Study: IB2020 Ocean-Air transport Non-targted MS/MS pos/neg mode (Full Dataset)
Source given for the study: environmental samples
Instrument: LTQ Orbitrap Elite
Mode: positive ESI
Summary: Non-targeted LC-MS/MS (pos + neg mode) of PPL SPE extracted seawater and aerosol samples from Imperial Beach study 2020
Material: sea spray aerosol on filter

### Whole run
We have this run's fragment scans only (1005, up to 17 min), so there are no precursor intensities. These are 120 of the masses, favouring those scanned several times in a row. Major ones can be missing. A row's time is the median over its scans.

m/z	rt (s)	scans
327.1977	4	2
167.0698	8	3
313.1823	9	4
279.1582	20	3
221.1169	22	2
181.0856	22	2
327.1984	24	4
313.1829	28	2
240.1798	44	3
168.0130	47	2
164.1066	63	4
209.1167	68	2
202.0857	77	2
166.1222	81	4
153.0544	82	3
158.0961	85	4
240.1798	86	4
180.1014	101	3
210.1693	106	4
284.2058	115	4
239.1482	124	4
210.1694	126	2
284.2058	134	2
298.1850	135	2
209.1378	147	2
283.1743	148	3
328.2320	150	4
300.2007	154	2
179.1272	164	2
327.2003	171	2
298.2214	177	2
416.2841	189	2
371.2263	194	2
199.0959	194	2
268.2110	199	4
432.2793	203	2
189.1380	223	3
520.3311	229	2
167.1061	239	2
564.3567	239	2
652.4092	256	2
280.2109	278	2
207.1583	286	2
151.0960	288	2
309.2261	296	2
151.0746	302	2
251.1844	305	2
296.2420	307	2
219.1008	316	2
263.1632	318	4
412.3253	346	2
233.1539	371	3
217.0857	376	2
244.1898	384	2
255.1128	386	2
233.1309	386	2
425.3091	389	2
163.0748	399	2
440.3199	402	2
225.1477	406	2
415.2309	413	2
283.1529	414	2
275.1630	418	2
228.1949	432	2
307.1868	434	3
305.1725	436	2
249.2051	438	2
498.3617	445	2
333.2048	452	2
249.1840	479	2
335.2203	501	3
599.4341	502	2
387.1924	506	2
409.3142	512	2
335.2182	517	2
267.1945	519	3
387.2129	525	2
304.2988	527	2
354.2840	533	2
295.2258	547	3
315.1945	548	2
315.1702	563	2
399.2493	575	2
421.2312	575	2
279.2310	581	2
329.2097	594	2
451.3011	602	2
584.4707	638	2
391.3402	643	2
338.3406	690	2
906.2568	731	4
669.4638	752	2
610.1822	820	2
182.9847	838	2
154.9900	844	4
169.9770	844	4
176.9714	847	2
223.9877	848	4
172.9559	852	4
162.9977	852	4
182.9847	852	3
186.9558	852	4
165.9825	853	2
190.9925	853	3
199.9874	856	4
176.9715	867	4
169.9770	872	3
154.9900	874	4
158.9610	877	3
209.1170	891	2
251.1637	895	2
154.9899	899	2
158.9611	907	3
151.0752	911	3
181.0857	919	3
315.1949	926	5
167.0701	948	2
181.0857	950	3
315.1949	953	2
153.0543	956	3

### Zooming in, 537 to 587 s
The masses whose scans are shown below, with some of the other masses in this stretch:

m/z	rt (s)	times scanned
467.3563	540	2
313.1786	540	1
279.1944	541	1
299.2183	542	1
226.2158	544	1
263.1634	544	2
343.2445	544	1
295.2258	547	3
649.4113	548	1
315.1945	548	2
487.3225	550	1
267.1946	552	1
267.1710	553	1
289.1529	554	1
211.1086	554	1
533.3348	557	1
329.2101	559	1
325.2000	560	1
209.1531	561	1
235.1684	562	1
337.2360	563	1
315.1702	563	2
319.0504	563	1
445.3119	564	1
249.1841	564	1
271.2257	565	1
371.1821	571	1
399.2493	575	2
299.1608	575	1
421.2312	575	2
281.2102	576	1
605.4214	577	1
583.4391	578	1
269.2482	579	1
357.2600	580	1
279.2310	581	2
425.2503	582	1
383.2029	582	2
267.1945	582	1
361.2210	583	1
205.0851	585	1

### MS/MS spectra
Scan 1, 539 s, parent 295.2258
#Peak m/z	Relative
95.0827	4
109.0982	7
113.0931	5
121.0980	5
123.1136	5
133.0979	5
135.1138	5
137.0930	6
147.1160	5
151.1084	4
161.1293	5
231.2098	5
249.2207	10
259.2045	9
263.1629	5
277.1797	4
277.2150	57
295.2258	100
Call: C18H31O3+; most likely C18H30O3 as [M+H]+. No structure assigned. A better scan would help confirm this. Estimated probability 0.92.
Peak assignments: 295.2258: C18H31O3+ (precursor); 277.2150: C18H29O2+; 259.2045: C18H27O+; 249.2207: C17H29O+; 231.2098: C17H27+; 147.1160: C11H15+

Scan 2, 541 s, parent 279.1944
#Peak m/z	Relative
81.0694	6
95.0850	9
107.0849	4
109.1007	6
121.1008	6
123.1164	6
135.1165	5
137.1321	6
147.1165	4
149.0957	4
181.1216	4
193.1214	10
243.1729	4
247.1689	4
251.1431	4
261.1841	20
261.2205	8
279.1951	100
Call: Composition C17H27O3+; not identified further. Estimated probability 0.99.
Peak assignments: 279.1951: C17H27O3+ (precursor); 261.1841: C17H25O2+; 247.1689: C16H23O2+; 243.1729: C17H23O+; 193.1214: C12H17O2+; 181.1216: C11H17O2+; 149.0957: C10H13O+; 147.1165: C11H15+; 137.1321: C10H17+; 135.1165: C10H15+; 123.1164: C9H15+; 121.1008: C9H13+; 109.1007: C8H13+; 107.0849: C8H11+; 95.0850: C7H11+; 81.0694: C6H9+

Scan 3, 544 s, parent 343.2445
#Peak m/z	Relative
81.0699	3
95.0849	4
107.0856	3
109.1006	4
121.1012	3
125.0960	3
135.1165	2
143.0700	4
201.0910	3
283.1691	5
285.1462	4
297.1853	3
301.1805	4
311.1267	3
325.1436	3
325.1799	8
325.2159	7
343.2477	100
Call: By mass alone: 143.0700 C7H11O3+, 135.1165 C10H15+, 109.1006 C8H13+, 95.0849 C7H11+, 81.0699 C6H9+.

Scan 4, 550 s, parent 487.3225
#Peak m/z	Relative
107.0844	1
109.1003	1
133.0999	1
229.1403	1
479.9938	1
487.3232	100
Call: Tentative composition C24H48NaO8+. This ion alone may not settle the call. Estimated probability 0.71.
Peak assignments: 487.3232: C24H48NaO8+ (precursor); 229.1403: C10H22NaO4+; 133.0999: C10H13+; 109.1003: C8H13+; 107.0844: C8H11+

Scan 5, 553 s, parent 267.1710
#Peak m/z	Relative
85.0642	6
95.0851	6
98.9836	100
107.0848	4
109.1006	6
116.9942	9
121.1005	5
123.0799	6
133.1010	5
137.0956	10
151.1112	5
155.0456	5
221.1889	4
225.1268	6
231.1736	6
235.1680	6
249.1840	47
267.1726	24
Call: Tentatively Tributyl phosphate, CCCCOP(=O)(OCCCC)OCCCC (C12H27O4P, [M+H]+). A better scan would help confirm this. Estimated probability 0.53.
Candidates for C12H27O4P [M+H]+, with the chance of each: Tributyl phosphate, CCCCOP(=O)(OCCCC)OCCCC (0.53); Triisobutyl phosphate, CC(C)COP(=O)(OCC(C)C)OCC(C)C (0.04); other (0.43)
Peak assignments: 267.1726: C12H28O4P+ (precursor); 155.0456: C4H12O4P+; 151.1112: C10H15O+; 137.0956: C9H13O+; 133.1010: C10H13+; 123.0799: C8H11O+; 121.1005: C9H13+; 109.1006: C8H13+; 107.0848: C8H11+; 98.9836: H4O4P+; 95.0851: C7H11+; 85.0642: C5H9O+

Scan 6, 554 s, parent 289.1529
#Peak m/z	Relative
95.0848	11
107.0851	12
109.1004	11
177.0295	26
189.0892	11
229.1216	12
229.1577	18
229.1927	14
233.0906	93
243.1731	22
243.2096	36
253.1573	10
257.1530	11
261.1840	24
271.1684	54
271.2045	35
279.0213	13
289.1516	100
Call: Appears at about the same time as scan 5, and the two masses fit one molecule, C12H27O4P, as [M+H]+ there and [M+Na]+ here. Likely Tributyl phosphate, CCCCOP(=O)(OCCCC)OCCCC or a close isomer (C12H27O4P, [M+Na]+).

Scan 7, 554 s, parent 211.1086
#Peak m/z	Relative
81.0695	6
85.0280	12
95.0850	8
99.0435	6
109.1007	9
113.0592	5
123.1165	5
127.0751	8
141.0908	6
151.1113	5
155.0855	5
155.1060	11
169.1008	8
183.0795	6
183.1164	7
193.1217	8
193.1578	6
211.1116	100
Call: By mass alone: 169.1008 C13H13+, 155.1060 C9H15O2+, 127.0751 C7H11O2+, 123.1165 C9H15+, 113.0592 C6H9O2+, 109.1007 C8H13+, 99.0435 C5H7O2+, 95.0850 C7H11+, 85.0280 C4H5O2+, 81.0695 C6H9+.

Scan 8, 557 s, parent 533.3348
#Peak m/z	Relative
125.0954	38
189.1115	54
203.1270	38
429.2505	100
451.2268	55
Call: Tentative composition C24H55O8P2+. A better scan would help confirm this. Estimated probability 0.81.
Peak assignments: 429.2505: C19H43O6P2+; 203.1270: C10H19O4+; 189.1115: C9H17O4+; 125.0954: C8H13O+

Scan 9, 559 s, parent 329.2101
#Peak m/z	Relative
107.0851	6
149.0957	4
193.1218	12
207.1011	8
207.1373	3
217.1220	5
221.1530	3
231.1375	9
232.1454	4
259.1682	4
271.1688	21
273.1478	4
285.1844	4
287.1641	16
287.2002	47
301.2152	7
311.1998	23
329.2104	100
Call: C21H29O3+; most likely C21H28O3 as [M+H]+. No structure assigned. Estimated probability 0.73.
Candidates for C21H28O3 [M+H]+, with the chance of each: CCCCCc1cc(O)c2c(c1)OC(C)(C)C1=C2CC(C)CC1=O (0.29); CCCCCc1cc(O)c2c(c1)OC(C)(C)C1=C2C(=O)C(C)CC1 (0.05); CCCCCc1cc(O)c2c(c1)OC(C)(C)C1=C2CC(C)(C)C1=O (0.03); other (0.63)
Peak assignments: 329.2104: C21H29O3+ (precursor); 311.1998: C21H27O2+; 301.2152: C20H29O2+; 287.2002: C19H27O2+; 285.1844: C19H25O2+; 273.1478: C17H21O3+; 271.1688: C18H23O2+; 259.1682: C17H23O2+; 231.1375: C15H19O2+; 221.1530: C14H21O2+; 217.1220: C14H17O2+; 207.1373: C13H19O2+; 207.1011: C12H15O3+; 193.1218: C12H17O2+; 149.0957: C10H13O+; 107.0851: C8H11+

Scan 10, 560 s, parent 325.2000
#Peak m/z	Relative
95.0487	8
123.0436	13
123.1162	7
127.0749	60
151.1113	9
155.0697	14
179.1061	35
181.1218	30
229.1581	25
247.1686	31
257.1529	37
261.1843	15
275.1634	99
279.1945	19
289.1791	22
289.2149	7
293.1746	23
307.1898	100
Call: Composition C18H29O5+; not identified further. Estimated probability 1.00.
Peak assignments: 307.1898: C18H27O4+; 289.1791: C18H25O3+; 279.1945: C17H27O3+; 275.1634: C17H23O3+; 261.1843: C17H25O2+; 257.1529: C17H21O2+; 247.1686: C16H23O2+; 229.1581: C16H21O+; 181.1218: C11H17O2+; 179.1061: C11H15O2+; 155.0697: C8H11O3+; 151.1113: C10H15O+; 127.0749: C7H11O2+; 123.1162: C9H15+; 123.0436: C7H7O2+; 95.0487: C6H7O+

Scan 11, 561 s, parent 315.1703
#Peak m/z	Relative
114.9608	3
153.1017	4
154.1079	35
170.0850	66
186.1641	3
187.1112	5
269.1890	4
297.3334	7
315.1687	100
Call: By mass alone: 154.1079 C6H12N5+, 153.1017 C8H13N2O+.

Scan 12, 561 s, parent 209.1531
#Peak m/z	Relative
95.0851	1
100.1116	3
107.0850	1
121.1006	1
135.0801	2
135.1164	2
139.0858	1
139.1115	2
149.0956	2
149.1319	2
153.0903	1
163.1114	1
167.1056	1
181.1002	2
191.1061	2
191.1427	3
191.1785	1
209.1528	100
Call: C13H21O2+; most likely C13H20O2 as [M+H]+. No structure assigned. Estimated probability 0.71.
Peak assignments: 209.1528: C13H21O2+ (precursor); 191.1427: C13H19O+; 167.1056: C10H15O2+; 163.1114: C11H15O+; 153.0903: C9H13O2+; 149.1319: C11H17+; 149.0956: C10H13O+; 139.1115: C9H15O+; 135.1164: C10H15+; 135.0801: C9H11O+; 121.1006: C9H13+; 107.0850: C8H11+; 95.0851: C7H11+

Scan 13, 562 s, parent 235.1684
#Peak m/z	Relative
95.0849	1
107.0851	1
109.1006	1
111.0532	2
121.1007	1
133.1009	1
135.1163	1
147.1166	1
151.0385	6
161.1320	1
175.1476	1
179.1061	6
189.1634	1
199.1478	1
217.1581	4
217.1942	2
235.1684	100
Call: C15H23O2+; most likely C15H22O2 as [M+H]+. No structure assigned. Estimated probability 0.74.
Candidates for C15H22O2 [M+H]+, with the chance of each: Valerenic acid, CC(=CC1CCC(C)C2CCC(C)=C12)C(=O)O (0.48); CC1CCC2C(C(=O)O)=CC3CC(C)(C)CC132 (0.04); other (0.48)
Peak assignments: 235.1684: C15H23O2+ (precursor); 217.1581: C15H21O+; 199.1478: C15H19+; 189.1634: C14H21+; 179.1061: C11H15O2+; 175.1476: C13H19+; 161.1320: C12H17+; 147.1166: C11H15+; 135.1163: C10H15+; 133.1009: C10H13+; 121.1007: C9H13+; 109.1006: C8H13+; 107.0851: C8H11+; 95.0849: C7H11+

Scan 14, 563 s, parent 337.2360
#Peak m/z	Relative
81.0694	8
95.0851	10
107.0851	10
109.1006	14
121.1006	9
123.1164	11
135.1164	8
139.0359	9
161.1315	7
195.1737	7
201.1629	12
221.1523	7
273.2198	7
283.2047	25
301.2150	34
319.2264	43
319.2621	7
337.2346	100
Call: C20H33O4+; most likely C20H32O4 as [M+H]+. No structure assigned. Estimated probability 0.91.
Peak assignments: 337.2346: C20H33O4+ (precursor); 301.2150: C20H29O2+; 283.2047: C20H27O+; 273.2198: C19H29O+; 221.1523: C14H21O2+; 201.1629: C15H21+; 195.1737: C13H23O+; 161.1315: C12H17+; 135.1164: C10H15+; 123.1164: C9H15+; 121.1006: C9H13+; 109.1006: C8H13+; 107.0851: C8H11+; 95.0851: C7H11+; 81.0694: C6H9+

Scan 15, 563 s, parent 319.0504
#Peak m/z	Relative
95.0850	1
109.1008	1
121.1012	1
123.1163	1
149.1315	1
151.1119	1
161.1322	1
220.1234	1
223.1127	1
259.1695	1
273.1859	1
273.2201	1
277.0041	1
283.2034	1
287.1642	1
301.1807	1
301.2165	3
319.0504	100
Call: Precursor loses C3H6 to 277.0041. By mass alone: 109.1008 C8H13+, 95.0850 C7H11+.

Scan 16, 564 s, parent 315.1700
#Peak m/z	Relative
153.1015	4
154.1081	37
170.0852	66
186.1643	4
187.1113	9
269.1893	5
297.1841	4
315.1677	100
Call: By mass alone: 154.1081 C6H12N5+, 153.1015 C8H13N2O+.

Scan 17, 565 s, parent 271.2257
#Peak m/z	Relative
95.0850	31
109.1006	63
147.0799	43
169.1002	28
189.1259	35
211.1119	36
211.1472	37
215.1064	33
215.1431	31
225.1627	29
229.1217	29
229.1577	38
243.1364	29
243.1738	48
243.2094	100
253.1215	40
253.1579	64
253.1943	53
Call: Tentative composition C16H31O3+. A better scan would help confirm this.

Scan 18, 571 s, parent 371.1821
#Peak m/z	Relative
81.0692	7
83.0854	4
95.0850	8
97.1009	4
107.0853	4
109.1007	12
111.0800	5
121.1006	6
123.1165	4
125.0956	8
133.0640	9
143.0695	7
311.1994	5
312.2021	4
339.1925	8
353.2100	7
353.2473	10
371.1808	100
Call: Tentative composition C20H28NaO5+. A better scan would help confirm this. Estimated probability 0.81.
Peak assignments: 371.1808: C20H28NaO5+ (precursor); 143.0695: C7H11O3+; 133.0640: C9H9O+; 125.0956: C8H13O+; 123.1165: C9H15+; 121.1006: C9H13+; 111.0800: C7H11O+; 109.1007: C8H13+; 107.0853: C8H11+; 97.1009: C7H13+; 95.0850: C7H11+; 83.0854: C6H11+; 81.0692: C6H9+

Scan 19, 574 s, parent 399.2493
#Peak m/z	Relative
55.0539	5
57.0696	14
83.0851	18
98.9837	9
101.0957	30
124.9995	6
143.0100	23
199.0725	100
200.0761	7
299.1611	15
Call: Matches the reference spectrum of Tri(butoxyethyl)phosphate. Formula C18H39O7P, ion [M+H]+, structure CCCCOCCOP(=O)(OCCOCCCC)OCCOCCCC. (Organic phosphoric acids and derivatives).
Peak assignments: 299.1611: C12H28O6P+; 199.0725: C6H16O5P+; 143.0100: C2H8O5P+; 124.9995: C2H6O4P+; 101.0957: C6H13O+; 98.9837: H4O4P+; 83.0851: C6H11+; 57.0696: C4H9+

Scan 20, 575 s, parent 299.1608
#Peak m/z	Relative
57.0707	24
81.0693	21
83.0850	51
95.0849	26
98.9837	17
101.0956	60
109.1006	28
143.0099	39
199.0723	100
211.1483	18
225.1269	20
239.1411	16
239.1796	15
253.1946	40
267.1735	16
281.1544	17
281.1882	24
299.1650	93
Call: Likely Bis(2-butoxyethyl) hydrogen phosphate, CCCCOCCOP(=O)(O)OCCOCCCC or a close isomer (C12H27O6P, [M+H]+). Estimated probability 0.79. Class: Organic phosphoric acids and derivatives.
Candidates for C12H27O6P [M+H]+, with the chance of each: Bis(2-butoxyethyl) hydrogen phosphate, CCCCOCCOP(=O)(O)OCCOCCCC (0.29); other (0.71)
Peak assignments: 199.0723: C6H16O5P+; 143.0099: C2H8O5P+; 109.1006: C8H13+; 101.0956: C6H13O+; 98.9837: H4O4P+; 95.0849: C7H11+; 83.0850: C6H11+; 81.0693: C6H9+

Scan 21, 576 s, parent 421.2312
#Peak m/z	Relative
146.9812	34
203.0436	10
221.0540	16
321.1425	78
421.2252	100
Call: Appears at about the same time as scan 19, and the two masses fit one molecule, C18H39O7P, as [M+H]+ there and [M+Na]+ here. Going by this scan only: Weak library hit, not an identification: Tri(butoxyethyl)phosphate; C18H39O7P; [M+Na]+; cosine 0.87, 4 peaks. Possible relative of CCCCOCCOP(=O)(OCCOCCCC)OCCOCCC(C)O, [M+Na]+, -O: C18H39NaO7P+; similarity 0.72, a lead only. Ranked ion formulas (unconfirmed): C18H39NaO7P+ 0.44.

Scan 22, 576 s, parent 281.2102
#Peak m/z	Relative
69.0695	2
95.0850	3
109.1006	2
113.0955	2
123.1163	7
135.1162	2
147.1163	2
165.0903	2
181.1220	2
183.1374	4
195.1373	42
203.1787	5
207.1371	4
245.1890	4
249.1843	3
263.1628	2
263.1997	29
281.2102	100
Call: C17H29O3+; most likely C17H28O3 as [M+H]+. No structure assigned. Estimated probability 0.94.
Peak assignments: 281.2102: C17H29O3+ (precursor); 263.1997: C17H27O2+; 249.1843: C16H25O2+; 245.1890: C17H25O+; 207.1371: C13H19O2+; 203.1787: C15H23+; 195.1373: C12H19O2+; 183.1374: C11H19O2+; 181.1220: C11H17O2+; 165.0903: C10H13O2+; 147.1163: C11H15+; 135.1162: C10H15+; 123.1163: C9H15+; 113.0955: C7H13O+; 109.1006: C8H13+; 95.0850: C7H11+; 69.0695: C5H9+

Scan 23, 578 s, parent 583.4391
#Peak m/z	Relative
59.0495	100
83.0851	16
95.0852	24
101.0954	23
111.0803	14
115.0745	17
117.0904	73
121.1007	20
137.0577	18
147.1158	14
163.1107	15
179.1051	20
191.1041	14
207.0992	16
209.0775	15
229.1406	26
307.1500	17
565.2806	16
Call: Tentative composition C30H63O10+. Estimated probability 0.86.
Candidates for C30H62O10 [M+H]+, with the chance of each: Polidocanol, CCCCCCCCCCCCOCCOCCOCCOCCOCCOCCOCCOCCOCCO (0.11); other (0.89)
Peak assignments: 179.1051: C11H15O2+; 163.1107: C11H15O+; 147.1158: C11H15+; 121.1007: C9H13+; 117.0904: C6H13O2+; 115.0745: C6H11O2+; 111.0803: C7H11O+; 101.0954: C6H13O+; 95.0852: C7H11+; 83.0851: C6H11+; 59.0495: C3H7O+

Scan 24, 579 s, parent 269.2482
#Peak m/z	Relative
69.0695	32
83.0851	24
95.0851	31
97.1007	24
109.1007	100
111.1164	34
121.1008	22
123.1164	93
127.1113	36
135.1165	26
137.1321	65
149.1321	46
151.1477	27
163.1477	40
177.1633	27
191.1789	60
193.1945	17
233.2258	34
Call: Precursor loses 2 H2O to 233.2258. By mass alone: 151.1477 C11H19+, 137.1321 C10H17+, 127.1113 C8H15O+, 123.1164 C9H15+, 111.1164 C8H15+, 109.1007 C8H13+, 97.1007 C7H13+, 95.0851 C7H11+, 83.0851 C6H11+, 69.0695 C5H9+.

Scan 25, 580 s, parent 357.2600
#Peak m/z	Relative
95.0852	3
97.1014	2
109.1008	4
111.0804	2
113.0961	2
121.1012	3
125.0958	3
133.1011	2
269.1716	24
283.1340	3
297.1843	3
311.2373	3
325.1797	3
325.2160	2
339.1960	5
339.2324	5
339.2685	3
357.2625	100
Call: By mass alone: 125.0958 C8H13O+, 109.1008 C8H13+, 95.0852 C7H11+.

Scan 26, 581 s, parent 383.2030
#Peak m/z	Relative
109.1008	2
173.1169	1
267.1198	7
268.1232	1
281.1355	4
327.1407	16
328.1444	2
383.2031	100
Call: [M+Na]+ of C18H32O7, probably Tributyl citrate, CCCCOC(=O)CC(O)(CC(=O)OCCCC)C(=O)OCCCC. Estimated probability 0.86. Class: Carboxylic acids and derivatives.
Candidates for C18H32O7 [M+Na]+, with the chance of each: Tributyl citrate, CCCCOC(=O)CC(O)(CC(=O)OCCCC)C(=O)OCCCC (0.86); tris(2-methylpropyl) 2-hydroxypropane-1,2,3-tricarboxylate, CC(C)COC(=O)CC(O)(CC(=O)OCC(C)C)C(=O)OCC(C)C (0.06); other (0.08)
Peak assignments: 383.2031: C18H32NaO7+ (precursor); 327.1407: C14H24NaO7+; 281.1355: C13H22NaO5+; 267.1198: C12H20NaO5+; 173.1169: C9H17O3+; 109.1008: C8H13+

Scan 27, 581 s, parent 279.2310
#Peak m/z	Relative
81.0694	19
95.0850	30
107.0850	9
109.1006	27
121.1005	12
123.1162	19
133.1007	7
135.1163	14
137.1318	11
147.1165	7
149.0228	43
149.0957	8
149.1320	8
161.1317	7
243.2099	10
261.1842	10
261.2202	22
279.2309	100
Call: Composition C18H31O2+; not identified further. Estimated probability 1.00.
Peak assignments: 279.2309: C18H31O2+ (precursor); 261.2202: C18H29O+; 243.2099: C18H27+; 161.1317: C12H17+; 149.1320: C11H17+; 149.0957: C10H13O+; 147.1165: C11H15+; 137.1318: C10H17+; 135.1163: C10H15+; 133.1007: C10H13+; 123.1162: C9H15+; 121.1005: C9H13+; 109.1006: C8H13+; 107.0850: C8H11+; 95.0850: C7H11+; 81.0694: C6H9+

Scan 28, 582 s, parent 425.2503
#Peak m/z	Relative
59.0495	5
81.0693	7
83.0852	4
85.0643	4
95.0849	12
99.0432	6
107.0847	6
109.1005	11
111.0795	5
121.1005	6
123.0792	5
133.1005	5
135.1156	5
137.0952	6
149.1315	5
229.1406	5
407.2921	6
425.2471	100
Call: By mass alone: 149.1315 C11H17+, 137.0952 C9H13O+, 133.1005 C10H13+, 121.1005 C9H13+, 111.0795 C7H11O+, 109.1005 C8H13+, 107.0847 C8H11+, 99.0432 C5H7O2+, 95.0849 C7H11+, 85.0643 C5H9O+, 83.0852 C6H11+, 81.0693 C6H9+.

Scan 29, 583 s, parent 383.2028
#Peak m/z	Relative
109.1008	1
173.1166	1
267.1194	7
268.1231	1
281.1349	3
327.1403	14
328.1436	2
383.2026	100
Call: [M+Na]+ of C18H32O7, probably Tributyl citrate, CCCCOC(=O)CC(O)(CC(=O)OCCCC)C(=O)OCCCC. Estimated probability 0.86. Class: Carboxylic acids and derivatives.
Candidates for C18H32O7 [M+Na]+, with the chance of each: Tributyl citrate, CCCCOC(=O)CC(O)(CC(=O)OCCCC)C(=O)OCCCC (0.86); tris(2-methylpropyl) 2-hydroxypropane-1,2,3-tricarboxylate, CC(C)COC(=O)CC(O)(CC(=O)OCC(C)C)C(=O)OCC(C)C (0.06); other (0.08)
Peak assignments: 383.2026: C18H32NaO7+ (precursor); 327.1403: C14H24NaO7+; 281.1349: C13H22NaO5+; 267.1194: C12H20NaO5+; 173.1166: C9H17O3+; 109.1008: C8H13+

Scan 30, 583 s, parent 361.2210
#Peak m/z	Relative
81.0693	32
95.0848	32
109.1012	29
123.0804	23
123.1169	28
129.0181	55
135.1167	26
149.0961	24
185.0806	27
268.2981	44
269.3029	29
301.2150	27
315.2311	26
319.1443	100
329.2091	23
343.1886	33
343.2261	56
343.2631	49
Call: Comes out with scan 26, and the two masses fit one molecule, C18H32O7, as [M+Na]+ there and [M+H]+ here. The ion is then C18H33O7+.

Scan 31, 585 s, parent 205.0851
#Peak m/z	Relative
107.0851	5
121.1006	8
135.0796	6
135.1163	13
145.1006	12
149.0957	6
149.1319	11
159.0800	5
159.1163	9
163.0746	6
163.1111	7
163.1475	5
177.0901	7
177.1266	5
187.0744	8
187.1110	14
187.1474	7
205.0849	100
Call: Tentative composition C12H13O3+. Estimated probability 0.88.
Peak assignments: 205.0849: C12H13O3+ (precursor); 187.0744: C12H11O2+; 177.0901: C11H13O2+; 163.0746: C10H11O2+; 159.0800: C11H11O+; 149.0957: C10H13O+; 135.0796: C9H11O+; 121.1006: C9H13+; 107.0851: C8H11+

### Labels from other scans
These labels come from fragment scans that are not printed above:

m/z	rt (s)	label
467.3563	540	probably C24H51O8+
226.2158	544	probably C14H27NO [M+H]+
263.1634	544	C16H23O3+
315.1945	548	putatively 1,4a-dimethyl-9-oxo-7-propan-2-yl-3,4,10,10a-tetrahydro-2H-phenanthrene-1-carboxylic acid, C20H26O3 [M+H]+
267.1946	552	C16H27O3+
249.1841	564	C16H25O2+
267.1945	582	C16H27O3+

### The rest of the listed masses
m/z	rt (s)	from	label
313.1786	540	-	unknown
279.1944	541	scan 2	C17H27O3+
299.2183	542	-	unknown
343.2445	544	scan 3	unknown
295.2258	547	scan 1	probably C18H30O3 [M+H]+
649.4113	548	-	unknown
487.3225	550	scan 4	tentatively C24H48NaO8+
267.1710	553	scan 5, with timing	probably [M+H]+ of the molecule that gives 289.1529 (likely Tributyl phosphate or an isomer), usually a lab contaminant
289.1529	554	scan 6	likely Tributyl phosphate or an isomer, C12H27O4P [M+Na]+, usually a lab contaminant
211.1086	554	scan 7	unknown
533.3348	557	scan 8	tentatively C24H55O8P2+
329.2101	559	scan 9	probably C21H28O3 [M+H]+
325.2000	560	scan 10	C18H29O5+
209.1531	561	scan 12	probably C13H20O2 [M+H]+
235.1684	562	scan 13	probably C15H22O2 [M+H]+
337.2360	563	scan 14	probably C20H32O4 [M+H]+
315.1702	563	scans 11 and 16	unknown
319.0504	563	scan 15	unknown
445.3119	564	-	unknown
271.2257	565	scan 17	tentatively C16H31O3+
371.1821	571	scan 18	tentatively C20H28NaO5+
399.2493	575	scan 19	putatively Tri(butoxyethyl)phosphate, C18H39O7P [M+H]+, usually a lab contaminant
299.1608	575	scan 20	likely Bis(2-butoxyethyl) hydrogen phosphate or an isomer, C12H27O6P [M+H]+, usually a lab contaminant
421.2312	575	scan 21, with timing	probably [M+Na]+ of the molecule that gives 399.2493 (putatively Tri(butoxyethyl)phosphate), usually a lab contaminant
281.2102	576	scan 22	probably C17H28O3 [M+H]+
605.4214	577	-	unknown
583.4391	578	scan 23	tentatively C30H63O10+
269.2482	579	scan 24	unknown
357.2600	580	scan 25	unknown
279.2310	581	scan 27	C18H31O2+
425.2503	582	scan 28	unknown
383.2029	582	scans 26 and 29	likely Tributyl citrate, C18H32O7 [M+Na]+, usually a lab contaminant
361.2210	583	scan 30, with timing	probably [M+H]+ of the molecule that gives 383.2029 (likely Tributyl citrate), usually a lab contaminant
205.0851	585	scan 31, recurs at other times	tentatively C12H13O3+ (perhaps background, or a peak's tail)

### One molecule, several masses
- At 554 s, 2 masses probably come from one molecule, likely Tributyl phosphate or an isomer (C12H27O4P), usually a lab contaminant: 289.1529 [M+Na]+ and 267.1710 [M+H]+.
- At 575 s, 2 masses probably come from one molecule, putatively Tri(butoxyethyl)phosphate (C18H39O7P), usually a lab contaminant: 399.2493 [M+H]+ and 421.2312 [M+Na]+.
- At 582 s, 2 masses probably come from one molecule, likely Tributyl citrate (C18H32O7), usually a lab contaminant: 383.2029 [M+Na]+ and 361.2210 [M+H]+.